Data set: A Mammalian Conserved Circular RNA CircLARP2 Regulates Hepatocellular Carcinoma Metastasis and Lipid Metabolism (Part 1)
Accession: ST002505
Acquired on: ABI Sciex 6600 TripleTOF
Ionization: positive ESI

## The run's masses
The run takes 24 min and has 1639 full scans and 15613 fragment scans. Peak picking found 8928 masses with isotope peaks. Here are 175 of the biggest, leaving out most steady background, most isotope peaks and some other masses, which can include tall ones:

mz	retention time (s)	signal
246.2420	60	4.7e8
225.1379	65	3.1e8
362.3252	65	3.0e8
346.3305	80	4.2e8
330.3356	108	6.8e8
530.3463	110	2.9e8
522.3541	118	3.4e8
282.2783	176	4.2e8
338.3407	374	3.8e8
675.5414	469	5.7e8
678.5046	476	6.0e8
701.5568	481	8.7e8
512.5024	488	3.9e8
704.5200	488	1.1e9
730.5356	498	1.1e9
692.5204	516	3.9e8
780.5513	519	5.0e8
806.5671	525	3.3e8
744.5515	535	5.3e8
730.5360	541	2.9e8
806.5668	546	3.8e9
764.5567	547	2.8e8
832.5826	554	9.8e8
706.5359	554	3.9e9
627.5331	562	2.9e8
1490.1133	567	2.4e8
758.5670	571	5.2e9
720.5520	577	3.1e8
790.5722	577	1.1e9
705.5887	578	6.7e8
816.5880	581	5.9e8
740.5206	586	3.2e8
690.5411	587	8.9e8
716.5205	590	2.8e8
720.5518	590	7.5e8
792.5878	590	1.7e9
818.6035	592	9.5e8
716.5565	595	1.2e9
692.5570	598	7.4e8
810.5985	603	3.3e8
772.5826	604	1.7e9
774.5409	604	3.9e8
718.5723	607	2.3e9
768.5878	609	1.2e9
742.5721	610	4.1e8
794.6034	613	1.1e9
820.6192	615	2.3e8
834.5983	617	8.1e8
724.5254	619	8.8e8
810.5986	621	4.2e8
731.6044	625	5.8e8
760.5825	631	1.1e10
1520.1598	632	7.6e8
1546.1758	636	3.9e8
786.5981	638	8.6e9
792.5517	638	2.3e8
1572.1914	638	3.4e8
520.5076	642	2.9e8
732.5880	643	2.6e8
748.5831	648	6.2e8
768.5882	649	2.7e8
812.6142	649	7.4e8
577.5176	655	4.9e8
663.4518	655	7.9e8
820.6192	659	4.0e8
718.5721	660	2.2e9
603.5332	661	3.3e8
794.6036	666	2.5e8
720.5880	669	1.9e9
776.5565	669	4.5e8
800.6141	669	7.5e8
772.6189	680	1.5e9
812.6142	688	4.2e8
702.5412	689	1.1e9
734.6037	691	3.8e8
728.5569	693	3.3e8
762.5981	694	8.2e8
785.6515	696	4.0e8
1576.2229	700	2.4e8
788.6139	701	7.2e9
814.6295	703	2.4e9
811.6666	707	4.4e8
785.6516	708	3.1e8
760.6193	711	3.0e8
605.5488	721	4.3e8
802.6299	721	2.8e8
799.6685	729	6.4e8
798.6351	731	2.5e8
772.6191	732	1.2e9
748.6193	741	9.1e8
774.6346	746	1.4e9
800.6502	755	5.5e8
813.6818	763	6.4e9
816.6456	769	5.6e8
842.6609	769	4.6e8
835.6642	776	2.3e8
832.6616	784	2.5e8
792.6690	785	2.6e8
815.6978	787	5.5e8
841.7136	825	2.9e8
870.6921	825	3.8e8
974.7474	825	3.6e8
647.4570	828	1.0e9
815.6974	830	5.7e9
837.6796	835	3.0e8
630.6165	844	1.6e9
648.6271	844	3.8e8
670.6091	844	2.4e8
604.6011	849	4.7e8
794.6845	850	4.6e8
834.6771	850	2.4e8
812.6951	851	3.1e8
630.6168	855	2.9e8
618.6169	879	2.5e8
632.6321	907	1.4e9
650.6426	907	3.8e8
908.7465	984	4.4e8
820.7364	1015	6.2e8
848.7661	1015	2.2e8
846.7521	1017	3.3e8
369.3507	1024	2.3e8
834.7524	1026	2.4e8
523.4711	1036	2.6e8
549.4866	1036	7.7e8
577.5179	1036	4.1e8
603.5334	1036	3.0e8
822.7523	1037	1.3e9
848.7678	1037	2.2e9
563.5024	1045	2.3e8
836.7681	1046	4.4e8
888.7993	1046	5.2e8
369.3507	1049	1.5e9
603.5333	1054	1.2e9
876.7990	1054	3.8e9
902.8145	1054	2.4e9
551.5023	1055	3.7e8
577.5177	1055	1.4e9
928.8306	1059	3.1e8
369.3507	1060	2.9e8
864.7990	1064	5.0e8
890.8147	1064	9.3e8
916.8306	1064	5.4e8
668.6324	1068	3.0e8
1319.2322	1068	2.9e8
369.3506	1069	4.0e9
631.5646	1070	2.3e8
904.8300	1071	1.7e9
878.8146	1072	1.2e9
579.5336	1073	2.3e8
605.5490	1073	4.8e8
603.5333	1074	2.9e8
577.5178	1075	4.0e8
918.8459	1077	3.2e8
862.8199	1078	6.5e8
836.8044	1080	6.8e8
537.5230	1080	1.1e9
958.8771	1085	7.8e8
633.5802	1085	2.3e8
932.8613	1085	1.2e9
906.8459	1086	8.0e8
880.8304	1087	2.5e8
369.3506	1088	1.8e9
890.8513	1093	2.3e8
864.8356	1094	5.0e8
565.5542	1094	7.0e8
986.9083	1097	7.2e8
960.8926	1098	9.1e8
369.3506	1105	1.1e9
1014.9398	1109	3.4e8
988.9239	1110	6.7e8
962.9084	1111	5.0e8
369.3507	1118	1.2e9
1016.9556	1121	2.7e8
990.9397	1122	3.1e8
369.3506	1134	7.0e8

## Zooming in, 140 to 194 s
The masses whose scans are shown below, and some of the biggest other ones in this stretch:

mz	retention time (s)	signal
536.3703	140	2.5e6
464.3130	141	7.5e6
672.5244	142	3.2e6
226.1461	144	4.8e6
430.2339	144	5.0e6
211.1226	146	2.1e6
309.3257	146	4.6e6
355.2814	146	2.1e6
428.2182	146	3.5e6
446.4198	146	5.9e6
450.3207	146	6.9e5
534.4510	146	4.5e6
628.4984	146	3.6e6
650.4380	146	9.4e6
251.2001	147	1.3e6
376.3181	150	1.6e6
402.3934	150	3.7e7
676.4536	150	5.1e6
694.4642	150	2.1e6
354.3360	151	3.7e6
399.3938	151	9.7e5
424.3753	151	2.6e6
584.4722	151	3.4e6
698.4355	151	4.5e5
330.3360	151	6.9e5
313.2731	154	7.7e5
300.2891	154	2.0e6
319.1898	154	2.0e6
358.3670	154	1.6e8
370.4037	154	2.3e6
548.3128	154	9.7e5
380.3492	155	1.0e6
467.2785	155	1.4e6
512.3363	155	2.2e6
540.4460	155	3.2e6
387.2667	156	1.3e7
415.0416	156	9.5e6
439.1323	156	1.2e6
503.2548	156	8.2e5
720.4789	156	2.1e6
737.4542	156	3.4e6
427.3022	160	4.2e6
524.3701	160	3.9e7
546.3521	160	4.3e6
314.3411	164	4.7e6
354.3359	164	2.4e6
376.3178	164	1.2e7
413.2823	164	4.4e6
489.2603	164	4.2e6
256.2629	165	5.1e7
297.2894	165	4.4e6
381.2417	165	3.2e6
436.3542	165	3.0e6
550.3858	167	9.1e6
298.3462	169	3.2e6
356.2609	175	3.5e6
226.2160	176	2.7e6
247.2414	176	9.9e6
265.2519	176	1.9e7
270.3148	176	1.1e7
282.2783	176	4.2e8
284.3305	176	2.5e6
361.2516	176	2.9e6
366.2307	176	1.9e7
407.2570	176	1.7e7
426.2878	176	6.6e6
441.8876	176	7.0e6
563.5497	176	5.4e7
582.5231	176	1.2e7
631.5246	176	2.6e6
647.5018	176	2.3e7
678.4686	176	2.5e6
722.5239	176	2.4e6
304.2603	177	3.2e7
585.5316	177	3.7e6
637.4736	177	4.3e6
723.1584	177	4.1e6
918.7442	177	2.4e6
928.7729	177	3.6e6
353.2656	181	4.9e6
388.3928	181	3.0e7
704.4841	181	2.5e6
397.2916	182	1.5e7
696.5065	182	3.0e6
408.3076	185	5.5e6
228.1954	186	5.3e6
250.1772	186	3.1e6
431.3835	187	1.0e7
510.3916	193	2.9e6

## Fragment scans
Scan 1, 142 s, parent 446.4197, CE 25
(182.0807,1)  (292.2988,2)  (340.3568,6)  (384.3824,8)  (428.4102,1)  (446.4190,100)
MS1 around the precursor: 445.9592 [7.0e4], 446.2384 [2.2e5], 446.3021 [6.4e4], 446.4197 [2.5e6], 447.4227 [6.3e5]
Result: Ion formula C26H56NO4+; adduct and structure open.

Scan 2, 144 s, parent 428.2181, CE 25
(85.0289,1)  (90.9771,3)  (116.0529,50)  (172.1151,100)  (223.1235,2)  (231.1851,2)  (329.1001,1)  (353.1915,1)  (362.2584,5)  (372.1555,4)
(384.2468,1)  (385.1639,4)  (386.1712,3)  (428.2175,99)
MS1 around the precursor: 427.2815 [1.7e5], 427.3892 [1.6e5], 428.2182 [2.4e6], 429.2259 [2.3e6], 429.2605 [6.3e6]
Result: Tentative formulas, best first: C24H34N3S2+ 0.46.

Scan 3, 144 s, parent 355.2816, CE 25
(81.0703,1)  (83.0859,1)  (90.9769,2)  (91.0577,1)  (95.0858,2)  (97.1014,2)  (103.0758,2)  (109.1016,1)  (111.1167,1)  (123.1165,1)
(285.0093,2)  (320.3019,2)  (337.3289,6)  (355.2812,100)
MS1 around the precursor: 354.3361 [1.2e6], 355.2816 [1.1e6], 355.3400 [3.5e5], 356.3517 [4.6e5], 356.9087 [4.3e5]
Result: Small ions: 123.1165 C9H15+, 111.1167 C8H15+, 109.1016 C8H13+, 103.0758 C5H11O2+, 97.1014 C7H13+, 95.0858 C7H11+, 83.0859 C6H11+, 81.0703 C6H9+.

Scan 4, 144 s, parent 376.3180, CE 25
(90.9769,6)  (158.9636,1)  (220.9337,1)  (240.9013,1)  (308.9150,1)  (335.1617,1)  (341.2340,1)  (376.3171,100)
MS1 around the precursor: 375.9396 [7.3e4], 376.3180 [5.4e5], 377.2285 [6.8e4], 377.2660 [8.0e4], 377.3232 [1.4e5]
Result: Ion formula C22H43NNaO2+; adduct and structure open. This ion alone may not settle the call.

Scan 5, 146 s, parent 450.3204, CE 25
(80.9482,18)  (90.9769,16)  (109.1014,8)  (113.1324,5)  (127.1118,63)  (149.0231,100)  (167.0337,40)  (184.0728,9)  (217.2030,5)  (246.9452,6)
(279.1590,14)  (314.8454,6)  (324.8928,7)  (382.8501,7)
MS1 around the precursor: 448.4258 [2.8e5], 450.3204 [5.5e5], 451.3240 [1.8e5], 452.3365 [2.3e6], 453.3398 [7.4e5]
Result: C26H44NO5+; most likely C26H40O5 as [M+NH4]+. No structure assigned. This scan alone may not settle the call.
Peak formulas, by exact mass: 279.1590 C16H23O4+; 167.0337 C8H7O4+; 149.0231 C8H5O3+; 127.1118 C8H15O+; 113.1324 C8H17+; 109.1014 C8H13+

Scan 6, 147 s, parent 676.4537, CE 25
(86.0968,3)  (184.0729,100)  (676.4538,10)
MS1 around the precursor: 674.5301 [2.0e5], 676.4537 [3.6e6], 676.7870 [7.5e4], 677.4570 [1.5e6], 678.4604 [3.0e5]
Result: C35H67NO9P+; most likely C35H66NO9P as [M+H]+. No structure assigned. Likely class: Glycerophospholipids.
Peak formulas, by exact mass: 676.4538 precursor; 184.0729 C5H15NO4P+

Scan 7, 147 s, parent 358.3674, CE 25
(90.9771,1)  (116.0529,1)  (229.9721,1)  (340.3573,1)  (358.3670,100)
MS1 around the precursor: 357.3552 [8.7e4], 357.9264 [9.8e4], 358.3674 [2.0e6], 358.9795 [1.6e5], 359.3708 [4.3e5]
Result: Best ion formula, uncertain: C22H48NO2+. This scan alone may not settle the call.

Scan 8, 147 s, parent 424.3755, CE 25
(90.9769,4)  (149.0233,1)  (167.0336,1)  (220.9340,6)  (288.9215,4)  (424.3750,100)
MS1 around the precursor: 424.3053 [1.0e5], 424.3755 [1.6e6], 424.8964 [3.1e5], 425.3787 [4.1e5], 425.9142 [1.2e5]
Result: Ion formula C24H51NNaO3+; adduct and structure open. This ion alone may not settle the call.

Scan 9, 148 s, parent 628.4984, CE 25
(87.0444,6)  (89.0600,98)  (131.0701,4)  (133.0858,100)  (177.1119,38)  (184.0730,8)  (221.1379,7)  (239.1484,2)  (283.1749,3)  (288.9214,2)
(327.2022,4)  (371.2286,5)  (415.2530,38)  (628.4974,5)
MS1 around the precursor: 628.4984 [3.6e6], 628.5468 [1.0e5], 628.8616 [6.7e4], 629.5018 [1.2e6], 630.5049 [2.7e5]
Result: Tentatively CCCCCCCCCCCCCCOCCOCCOCCOCCOCCOCCOCCOCCOCCO or a related isomer (C32H66O10, [M+NH4]+). Likely class: Organooxygen compounds.
Peak formulas, by exact mass: 628.4974 precursor; 415.2530 C18H39O10+; 371.2286 C16H35O9+; 221.1379 C10H21O5+; 177.1119 C8H17O4+; 133.0858 C6H13O3+; 89.0600 C4H9O2+; 87.0444 C4H7O2+

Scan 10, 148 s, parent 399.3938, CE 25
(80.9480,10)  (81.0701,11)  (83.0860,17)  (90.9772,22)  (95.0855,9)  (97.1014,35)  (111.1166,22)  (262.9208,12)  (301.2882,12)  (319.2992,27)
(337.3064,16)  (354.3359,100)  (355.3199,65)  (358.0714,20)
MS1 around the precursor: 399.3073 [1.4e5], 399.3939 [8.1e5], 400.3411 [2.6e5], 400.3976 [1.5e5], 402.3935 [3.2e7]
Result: Best ion formula, uncertain: C24H51N2O2+. This ion alone may not settle the call.
Peak formulas, by exact mass: 354.3359 C22H44NO2+ (loss of C2H7N); 111.1166 C8H15+; 97.1014 C7H13+; 95.0855 C7H11+; 83.0860 C6H11+; 81.0701 C6H9+

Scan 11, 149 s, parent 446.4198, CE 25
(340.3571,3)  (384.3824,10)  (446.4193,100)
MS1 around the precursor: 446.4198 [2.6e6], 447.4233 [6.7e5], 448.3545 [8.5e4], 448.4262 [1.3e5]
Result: C26H56NO4+; most likely C26H55NO4 as [M+H]+. No structure assigned.

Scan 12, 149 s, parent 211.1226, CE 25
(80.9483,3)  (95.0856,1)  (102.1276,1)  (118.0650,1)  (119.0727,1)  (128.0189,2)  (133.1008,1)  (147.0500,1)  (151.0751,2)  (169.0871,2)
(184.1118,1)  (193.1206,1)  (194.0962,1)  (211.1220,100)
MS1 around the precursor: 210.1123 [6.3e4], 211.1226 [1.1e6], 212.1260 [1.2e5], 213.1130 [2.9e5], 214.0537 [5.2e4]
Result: Best ion formula, uncertain: C14H15N2+.

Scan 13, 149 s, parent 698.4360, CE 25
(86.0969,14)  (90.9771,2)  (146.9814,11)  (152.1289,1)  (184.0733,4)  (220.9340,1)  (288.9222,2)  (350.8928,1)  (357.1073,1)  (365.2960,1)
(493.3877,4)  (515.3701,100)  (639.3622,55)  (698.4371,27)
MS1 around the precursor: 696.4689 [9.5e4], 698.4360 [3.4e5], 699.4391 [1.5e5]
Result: Appears at about the same time as scan 6, and the two masses fit one molecule, C35H66NO9P, as [M+H]+ there and [M+Na]+ here. The ion is then C35H66NNaO9P+.
Peak formulas, by exact mass: 698.4371 precursor; 639.3622 C32H57NaO9P+ (loss of C3H9N); 146.9814 C2H5NaO4P+; 86.0969 C5H12N+

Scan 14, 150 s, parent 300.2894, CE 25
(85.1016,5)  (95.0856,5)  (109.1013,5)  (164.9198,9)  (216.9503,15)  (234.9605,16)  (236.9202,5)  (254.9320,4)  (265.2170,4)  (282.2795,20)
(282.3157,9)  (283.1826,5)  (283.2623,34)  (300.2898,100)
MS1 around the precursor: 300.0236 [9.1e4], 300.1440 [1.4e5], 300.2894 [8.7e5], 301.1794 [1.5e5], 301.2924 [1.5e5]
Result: Ion formula C18H38NO2+; adduct and structure open.

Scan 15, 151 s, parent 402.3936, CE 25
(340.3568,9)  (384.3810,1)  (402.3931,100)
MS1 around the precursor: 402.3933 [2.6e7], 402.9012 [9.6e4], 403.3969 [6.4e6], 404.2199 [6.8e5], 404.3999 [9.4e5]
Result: C24H52NO3+; most likely C24H51NO3 as [M+H]+. No structure assigned. Likely class: Organonitrogen compounds.
Structure candidates for C24H51NO3 [M+H]+, most likely first: 2-[2-(2-hydroxyethoxy)ethyl-octadecylamino]ethanol, CCCCCCCCCCCCCCCCCCN(CCO)CCOCCO (0.49); something else (0.51)
Peak formulas, by exact mass: 402.3931 precursor; 340.3568 C22H46NO+ (loss of C2H6O2)

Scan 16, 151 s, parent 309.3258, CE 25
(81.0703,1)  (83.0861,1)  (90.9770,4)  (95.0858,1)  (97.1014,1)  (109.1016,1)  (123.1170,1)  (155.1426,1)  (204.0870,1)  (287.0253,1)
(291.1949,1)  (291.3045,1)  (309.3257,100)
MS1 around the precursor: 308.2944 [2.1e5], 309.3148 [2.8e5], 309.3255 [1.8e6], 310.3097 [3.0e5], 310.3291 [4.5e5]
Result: Ion formula C20H41N2+; adduct and structure open. This ion alone may not settle the call.

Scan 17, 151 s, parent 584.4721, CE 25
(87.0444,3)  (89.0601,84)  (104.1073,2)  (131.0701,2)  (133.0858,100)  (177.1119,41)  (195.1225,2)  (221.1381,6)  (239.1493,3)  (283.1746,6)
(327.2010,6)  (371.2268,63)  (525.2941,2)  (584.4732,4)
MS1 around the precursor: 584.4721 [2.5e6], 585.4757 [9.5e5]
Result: Tentatively CCCCCCCCCCCCCCOCCOCCOCCOCCOCCOCCOCCOCCO or a related isomer (C30H62O9, [M+NH4]+). Likely class: Organooxygen compounds.
Peak formulas, by exact mass: 584.4732 precursor; 371.2268 C16H35O9+; 327.2010 C14H31O8+; 283.1746 C12H27O7+; 221.1381 C10H21O5+; 177.1119 C8H17O4+; 133.0858 C6H13O3+; 89.0601 C4H9O2+

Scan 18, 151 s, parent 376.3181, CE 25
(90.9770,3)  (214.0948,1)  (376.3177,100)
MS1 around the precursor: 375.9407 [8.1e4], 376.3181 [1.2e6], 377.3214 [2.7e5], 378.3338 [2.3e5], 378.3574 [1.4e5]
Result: Ion formula C22H43NNaO2+; adduct and structure open. This ion alone may not settle the call.

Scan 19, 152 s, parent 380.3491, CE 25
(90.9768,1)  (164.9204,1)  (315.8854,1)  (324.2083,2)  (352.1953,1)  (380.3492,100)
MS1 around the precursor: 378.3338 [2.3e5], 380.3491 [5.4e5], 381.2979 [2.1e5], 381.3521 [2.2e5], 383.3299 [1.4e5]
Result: Best ion formula, uncertain: C22H47NNaO2+. This ion alone may not settle the call.

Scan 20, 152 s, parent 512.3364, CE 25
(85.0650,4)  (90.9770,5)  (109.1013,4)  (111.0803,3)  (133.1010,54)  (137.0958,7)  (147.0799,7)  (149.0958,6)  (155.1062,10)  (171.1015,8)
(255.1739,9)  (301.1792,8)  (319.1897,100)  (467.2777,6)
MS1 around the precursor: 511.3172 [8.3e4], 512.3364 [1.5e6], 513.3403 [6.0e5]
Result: Tentative formulas, best first: C31H46NO5+ 0.83. Assuming C31H46NO5+: fragment formulas: 319.1897 C19H27O4+, 301.1792 C19H25O3+, 255.1739 C18H23O+, 171.1015 C9H15O3+, 155.1062 C9H15O2+, 149.0958 C10H13O+, 147.0799 C10H11O+, 137.0958 C9H13O+, 133.1010 C10H13+.

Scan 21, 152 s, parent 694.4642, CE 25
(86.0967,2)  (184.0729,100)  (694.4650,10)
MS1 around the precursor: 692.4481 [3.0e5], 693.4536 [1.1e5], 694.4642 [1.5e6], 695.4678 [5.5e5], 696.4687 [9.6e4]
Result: Probably PC 27:1;O2, C35H68NO10P, as [M+H]+.
Peak formulas, by exact mass: 694.4650 precursor; 184.0729 C5H15NO4P+

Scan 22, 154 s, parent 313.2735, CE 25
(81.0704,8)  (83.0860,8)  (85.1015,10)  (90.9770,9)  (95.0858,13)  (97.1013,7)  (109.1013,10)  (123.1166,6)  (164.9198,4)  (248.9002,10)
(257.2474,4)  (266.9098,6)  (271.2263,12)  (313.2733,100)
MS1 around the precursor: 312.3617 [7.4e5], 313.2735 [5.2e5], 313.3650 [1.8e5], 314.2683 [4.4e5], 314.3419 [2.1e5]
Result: Tentatively the lipid MG 16:0 (C19H38O4, [M+H-H2O]+).
Peak formulas, by exact mass: 313.2733 precursor; 271.2263 C16H31O3+ (loss of C3H6); 257.2474 C16H33O2+ (loss of C3H4O); 123.1166 C9H15+; 109.1013 C8H13+; 97.1013 C7H13+; 95.0858 C7H11+; 85.1015 C6H13+; 83.0860 C6H11+; 81.0704 C6H9+

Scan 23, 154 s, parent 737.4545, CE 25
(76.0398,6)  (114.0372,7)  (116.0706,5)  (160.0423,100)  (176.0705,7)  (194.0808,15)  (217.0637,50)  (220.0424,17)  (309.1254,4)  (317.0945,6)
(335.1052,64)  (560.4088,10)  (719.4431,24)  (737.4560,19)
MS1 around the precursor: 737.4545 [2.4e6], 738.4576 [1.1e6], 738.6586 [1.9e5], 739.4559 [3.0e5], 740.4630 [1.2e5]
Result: Small ions: 116.0706 C5H10NO2+, 76.0398 C2H6NO2+.

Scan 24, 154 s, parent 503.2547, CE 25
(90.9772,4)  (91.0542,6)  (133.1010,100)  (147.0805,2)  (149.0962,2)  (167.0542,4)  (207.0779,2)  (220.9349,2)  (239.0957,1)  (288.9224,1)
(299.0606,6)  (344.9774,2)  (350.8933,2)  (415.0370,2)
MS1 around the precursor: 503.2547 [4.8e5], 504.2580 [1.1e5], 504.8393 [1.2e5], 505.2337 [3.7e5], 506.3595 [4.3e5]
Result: Small ions: 133.1010 C10H13+, 91.0542 C7H7+. Tentative formulas, best first: C18H39N4O12+ 0.13.

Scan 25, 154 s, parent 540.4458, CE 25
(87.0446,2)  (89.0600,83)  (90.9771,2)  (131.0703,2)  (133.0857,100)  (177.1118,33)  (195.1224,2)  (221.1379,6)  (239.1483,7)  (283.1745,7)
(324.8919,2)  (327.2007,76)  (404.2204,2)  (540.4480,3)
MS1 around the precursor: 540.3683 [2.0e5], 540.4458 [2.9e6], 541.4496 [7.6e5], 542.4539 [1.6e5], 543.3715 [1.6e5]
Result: Tentatively CCCCCCCCCCCCCCOCCOCCOCCOCCOCCOCCOCCO or a related isomer (C28H58O8, [M+NH4]+). Likely class: Organooxygen compounds.
Peak formulas, by exact mass: 540.4480 precursor; 327.2007 C14H31O8+; 283.1745 C12H27O7+; 239.1483 C10H23O6+

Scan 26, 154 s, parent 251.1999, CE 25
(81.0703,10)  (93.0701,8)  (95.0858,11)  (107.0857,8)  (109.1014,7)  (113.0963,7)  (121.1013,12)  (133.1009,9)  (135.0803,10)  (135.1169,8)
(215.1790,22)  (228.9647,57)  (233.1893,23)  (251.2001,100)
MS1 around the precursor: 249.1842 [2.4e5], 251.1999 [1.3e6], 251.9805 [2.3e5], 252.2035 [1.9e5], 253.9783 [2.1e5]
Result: Ion formula C16H27O2+; adduct and structure open.
Peak formulas, by exact mass: 251.2001 precursor; 233.1893 C16H25O+ (loss of H2O); 215.1790 C16H23+ (loss of 2 H2O); 135.1169 C10H15+; 135.0803 C9H11O+; 133.1009 C10H13+; 121.1013 C9H13+; 113.0963 C7H13O+; 109.1014 C8H13+; 107.0857 C8H11+; 95.0858 C7H11+; 93.0701 C7H9+; 81.0703 C6H9+

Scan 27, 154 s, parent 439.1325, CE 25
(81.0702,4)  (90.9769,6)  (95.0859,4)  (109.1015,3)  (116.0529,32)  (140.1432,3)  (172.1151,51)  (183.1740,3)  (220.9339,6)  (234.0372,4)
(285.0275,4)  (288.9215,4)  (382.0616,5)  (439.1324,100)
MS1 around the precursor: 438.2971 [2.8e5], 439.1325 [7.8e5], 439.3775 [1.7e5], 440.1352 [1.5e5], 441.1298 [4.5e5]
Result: Small ions: 140.1432 C9H18N+, 109.1015 C8H13+, 95.0859 C7H11+, 81.0702 C6H9+.

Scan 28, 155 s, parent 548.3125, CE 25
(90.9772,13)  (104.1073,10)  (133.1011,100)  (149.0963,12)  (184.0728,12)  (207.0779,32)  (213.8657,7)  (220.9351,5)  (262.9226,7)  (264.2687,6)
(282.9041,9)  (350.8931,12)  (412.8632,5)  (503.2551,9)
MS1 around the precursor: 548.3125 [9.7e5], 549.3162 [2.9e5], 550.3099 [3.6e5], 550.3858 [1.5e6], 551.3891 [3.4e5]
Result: Small ions: 149.0963 C10H13O+, 133.1011 C10H13+, 104.1073 C5H14NO+. Tentative formulas, best first: C31H47ClNO5+ 0.13.

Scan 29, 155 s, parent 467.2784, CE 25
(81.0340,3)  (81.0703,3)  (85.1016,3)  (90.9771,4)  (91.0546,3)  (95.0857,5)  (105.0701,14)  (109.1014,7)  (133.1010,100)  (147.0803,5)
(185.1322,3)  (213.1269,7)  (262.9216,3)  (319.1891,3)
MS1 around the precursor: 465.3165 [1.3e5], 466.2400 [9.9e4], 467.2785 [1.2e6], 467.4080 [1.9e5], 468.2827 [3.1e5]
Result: Tentative formulas, best first: C29H39O5+ 0.90. The first would be C29H38O5 as [M+H]+. Assuming C29H39O5+: fragments: 213.1269 C15H17O+, 147.0803 C10H11O+, 133.1010 C10H13+, 109.1014 C8H13+, 105.0701 C8H9+, 95.0857 C7H11+.

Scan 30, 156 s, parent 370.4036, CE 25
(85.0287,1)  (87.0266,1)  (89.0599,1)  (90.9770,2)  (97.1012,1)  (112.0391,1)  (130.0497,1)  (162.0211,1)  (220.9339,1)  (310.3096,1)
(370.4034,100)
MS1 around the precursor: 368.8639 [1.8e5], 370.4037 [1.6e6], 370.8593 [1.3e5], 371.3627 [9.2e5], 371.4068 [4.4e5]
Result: Small ions: 130.0497 C5H8NO3+, 112.0391 C5H6NO2+, 97.1012 C7H13+, 89.0599 C4H9O2+, 85.0287 C4H5O2+.

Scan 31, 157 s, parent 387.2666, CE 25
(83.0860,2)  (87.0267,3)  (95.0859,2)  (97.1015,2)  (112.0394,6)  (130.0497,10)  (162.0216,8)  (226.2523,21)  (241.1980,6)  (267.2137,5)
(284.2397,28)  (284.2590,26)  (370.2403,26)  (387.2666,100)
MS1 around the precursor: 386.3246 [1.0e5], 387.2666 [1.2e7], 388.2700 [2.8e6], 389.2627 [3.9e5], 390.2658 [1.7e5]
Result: C20H39N2O3S+; most likely C20H38N2O3S as [M+H]+. No structure assigned. Likely class: Carboxylic acids and derivatives.
Structure candidates for C20H38N2O3S [M+H]+, most likely first: CCCCCCCCCCCCCCC1NC(C(=O)NCC(=O)O)CS1 (in silico) (0.19); something else (0.81)
Peak formulas, by exact mass: 387.2666 precursor; 370.2403 C20H36NO3S+ (loss of NH3); 284.2590 C17H34NO2+; 267.2137 C17H31S+; 241.1980 C15H29S+; 226.2523 C15H32N+; 162.0216 C5H8NO3S+; 130.0497 C5H8NO3+; 112.0394 C5H6NO2+; 97.1015 C7H13+; 95.0859 C7H11+; 87.0267 C4H7S+; 83.0860 C6H11+

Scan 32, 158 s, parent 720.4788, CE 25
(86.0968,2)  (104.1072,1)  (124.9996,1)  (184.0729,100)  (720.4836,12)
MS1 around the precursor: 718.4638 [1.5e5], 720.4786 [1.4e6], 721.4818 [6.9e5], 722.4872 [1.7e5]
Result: Best ion formula, uncertain: C37H71NO10P+. Likely class: Glycerophospholipids.
Peak formulas, by exact mass: 720.4836 precursor; 184.0729 C5H15NO4P+

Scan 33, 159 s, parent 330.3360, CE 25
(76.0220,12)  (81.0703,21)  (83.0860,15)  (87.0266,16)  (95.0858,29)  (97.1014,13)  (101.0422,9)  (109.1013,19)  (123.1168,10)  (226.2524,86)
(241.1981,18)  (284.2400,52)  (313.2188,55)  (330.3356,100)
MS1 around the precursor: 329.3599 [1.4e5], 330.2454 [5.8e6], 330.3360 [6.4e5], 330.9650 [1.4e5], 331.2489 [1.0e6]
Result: Best ion formula, uncertain: C20H44NO2+. The spectrum may be mixed.
Peak formulas, by exact mass: 330.3356 precursor; 226.2524 C15H32N+; 123.1168 C9H15+; 109.1013 C8H13+; 97.1014 C7H13+; 95.0858 C7H11+; 83.0860 C6H11+; 81.0703 C6H9+

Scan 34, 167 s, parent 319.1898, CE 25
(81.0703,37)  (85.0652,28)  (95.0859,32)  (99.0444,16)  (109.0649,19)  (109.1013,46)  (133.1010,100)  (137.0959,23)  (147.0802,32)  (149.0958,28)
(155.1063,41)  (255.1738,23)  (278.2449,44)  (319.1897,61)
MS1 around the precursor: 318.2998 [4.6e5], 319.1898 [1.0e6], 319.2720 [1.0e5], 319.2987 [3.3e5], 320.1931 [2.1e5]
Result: Ion formula C19H27O4+; adduct and structure open.
Peak formulas, by exact mass: 319.1897 precursor; 255.1738 C18H23O+ (loss of CH2O2 + H2O); 155.1063 C9H15O2+; 149.0958 C10H13O+; 147.0802 C10H11O+; 137.0959 C9H13O+; 133.1010 C10H13+; 109.1013 C8H13+; 109.0649 C7H9O+; 99.0444 C5H7O2+; 95.0859 C7H11+; 85.0652 C5H9O+; 81.0703 C6H9+

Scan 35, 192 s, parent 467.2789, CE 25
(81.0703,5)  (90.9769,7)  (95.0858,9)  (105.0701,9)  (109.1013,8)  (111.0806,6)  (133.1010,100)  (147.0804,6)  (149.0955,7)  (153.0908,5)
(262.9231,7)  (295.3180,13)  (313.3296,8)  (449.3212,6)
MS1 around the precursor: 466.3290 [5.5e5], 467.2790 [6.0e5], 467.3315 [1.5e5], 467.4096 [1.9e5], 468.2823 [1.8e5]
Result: Small ions: 133.1010 C10H13+, 111.0806 C7H11O+, 109.1013 C8H13+, 105.0701 C8H9+, 95.0858 C7H11+, 81.0703 C6H9+. Tentative formulas, best first: C29H39O5+ 0.30.

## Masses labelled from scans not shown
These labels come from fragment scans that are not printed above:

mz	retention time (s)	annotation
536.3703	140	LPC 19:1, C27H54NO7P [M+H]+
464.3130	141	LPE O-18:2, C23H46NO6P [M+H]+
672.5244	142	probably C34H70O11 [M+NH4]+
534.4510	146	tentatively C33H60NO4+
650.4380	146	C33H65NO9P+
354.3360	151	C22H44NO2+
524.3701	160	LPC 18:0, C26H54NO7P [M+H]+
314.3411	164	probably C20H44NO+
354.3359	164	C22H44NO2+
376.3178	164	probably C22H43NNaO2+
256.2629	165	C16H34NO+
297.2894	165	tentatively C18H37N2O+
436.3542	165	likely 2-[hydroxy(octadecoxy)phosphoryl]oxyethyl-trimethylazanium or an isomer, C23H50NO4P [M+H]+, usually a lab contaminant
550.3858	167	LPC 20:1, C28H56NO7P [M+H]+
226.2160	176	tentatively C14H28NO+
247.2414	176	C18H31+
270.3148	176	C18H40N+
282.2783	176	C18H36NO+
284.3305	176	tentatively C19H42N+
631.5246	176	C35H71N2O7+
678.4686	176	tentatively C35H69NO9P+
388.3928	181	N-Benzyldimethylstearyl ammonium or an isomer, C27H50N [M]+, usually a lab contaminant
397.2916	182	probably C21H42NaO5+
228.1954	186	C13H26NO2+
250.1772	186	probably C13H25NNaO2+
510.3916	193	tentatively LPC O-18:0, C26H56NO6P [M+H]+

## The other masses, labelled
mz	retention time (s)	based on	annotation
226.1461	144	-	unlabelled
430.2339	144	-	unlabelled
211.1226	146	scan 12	tentatively C14H15N2+
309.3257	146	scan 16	probably C20H41N2+
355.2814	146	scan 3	unlabelled
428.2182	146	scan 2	unlabelled
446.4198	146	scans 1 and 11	probably C26H55NO4 [M+H]+
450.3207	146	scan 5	probably C26H40O5 [M+NH4]+
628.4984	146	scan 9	tentatively CCCCCCCCCCCCCCOCCOCCOCCOCCOCCOCCOCCOCCOCCO or an isomer, C32H66O10 [M+NH4]+, usually a lab contaminant
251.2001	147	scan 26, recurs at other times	C16H27O2+ (perhaps background, or a peak's tail)
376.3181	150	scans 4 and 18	probably C22H43NNaO2+
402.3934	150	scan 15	probably C24H51NO3 [M+H]+
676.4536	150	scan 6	probably C35H66NO9P [M+H]+
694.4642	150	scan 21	likely PC 27:1;O2, C35H68NO10P [M+H]+
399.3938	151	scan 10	tentatively C24H51N2O2+
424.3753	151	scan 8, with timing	probably [M+Na]+ of the molecule that gives 402.3934 (C24H51NO3)
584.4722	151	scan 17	tentatively CCCCCCCCCCCCCCOCCOCCOCCOCCOCCOCCOCCOCCO or an isomer, C30H62O9 [M+NH4]+, usually a lab contaminant
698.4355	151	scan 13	tentatively C35H66NNaO9P+
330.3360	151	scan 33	tentatively C20H44NO2+ (the spectrum may be mixed)
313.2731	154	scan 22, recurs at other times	tentatively MG 16:0, C19H38O4 [M+H-H2O]+ (perhaps background, or a peak's tail)
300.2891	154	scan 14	probably C18H38NO2+
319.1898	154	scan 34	C19H27O4+
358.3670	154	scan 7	tentatively C22H48NO2+
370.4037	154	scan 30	unlabelled
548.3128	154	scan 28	unlabelled
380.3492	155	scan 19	tentatively C22H47NNaO2+
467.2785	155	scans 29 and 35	unlabelled
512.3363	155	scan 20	unlabelled
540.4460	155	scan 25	tentatively CCCCCCCCCCCCCCOCCOCCOCCOCCOCCOCCOCCO or an isomer, C28H58O8 [M+NH4]+, usually a lab contaminant
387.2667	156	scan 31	probably C20H38N2O3S [M+H]+
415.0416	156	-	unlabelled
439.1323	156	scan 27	unlabelled
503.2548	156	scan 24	unlabelled
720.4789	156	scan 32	tentatively C37H71NO10P+
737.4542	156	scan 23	unlabelled
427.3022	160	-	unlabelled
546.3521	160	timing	probably [M+Na]+ of the molecule that gives 524.3701 (LPC 18:0)
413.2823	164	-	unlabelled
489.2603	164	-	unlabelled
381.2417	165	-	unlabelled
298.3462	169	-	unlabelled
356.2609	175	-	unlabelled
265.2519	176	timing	probably [M+H-NH3]+ of the molecule that gives 282.2783 (C18H35NO)
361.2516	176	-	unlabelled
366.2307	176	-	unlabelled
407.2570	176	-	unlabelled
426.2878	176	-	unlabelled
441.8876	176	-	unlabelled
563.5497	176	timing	probably [2M+H]+ of the molecule that gives 282.2783 (C18H35NO)
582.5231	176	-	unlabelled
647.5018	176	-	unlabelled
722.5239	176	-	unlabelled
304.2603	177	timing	probably [M+Na]+ of the molecule that gives 282.2783 (C18H35NO)
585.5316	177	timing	probably [2M+Na]+ of the molecule that gives 282.2783 (C18H35NO)
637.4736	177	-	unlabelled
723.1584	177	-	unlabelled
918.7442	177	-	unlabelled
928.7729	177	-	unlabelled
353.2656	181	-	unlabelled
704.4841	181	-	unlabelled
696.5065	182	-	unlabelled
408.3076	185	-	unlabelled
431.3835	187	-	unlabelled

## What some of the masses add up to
- At 150 s, 2 masses probably come from one molecule, C24H51NO3: 402.3934 [M+H]+ and 424.3753 [M+Na]+.
- At 160 s, 2 masses probably come from one molecule, LPC 18:0 (C26H54NO7P): 524.3701 [M+H]+ and 546.3521 [M+Na]+.
- At 176 s, 5 masses probably come from one molecule, C18H35NO: 282.2783 [M+H]+, 304.2603 [M+Na]+, 563.5497 [2M+H]+, 585.5316 [2M+Na]+ and 265.2519 [M+H-NH3]+.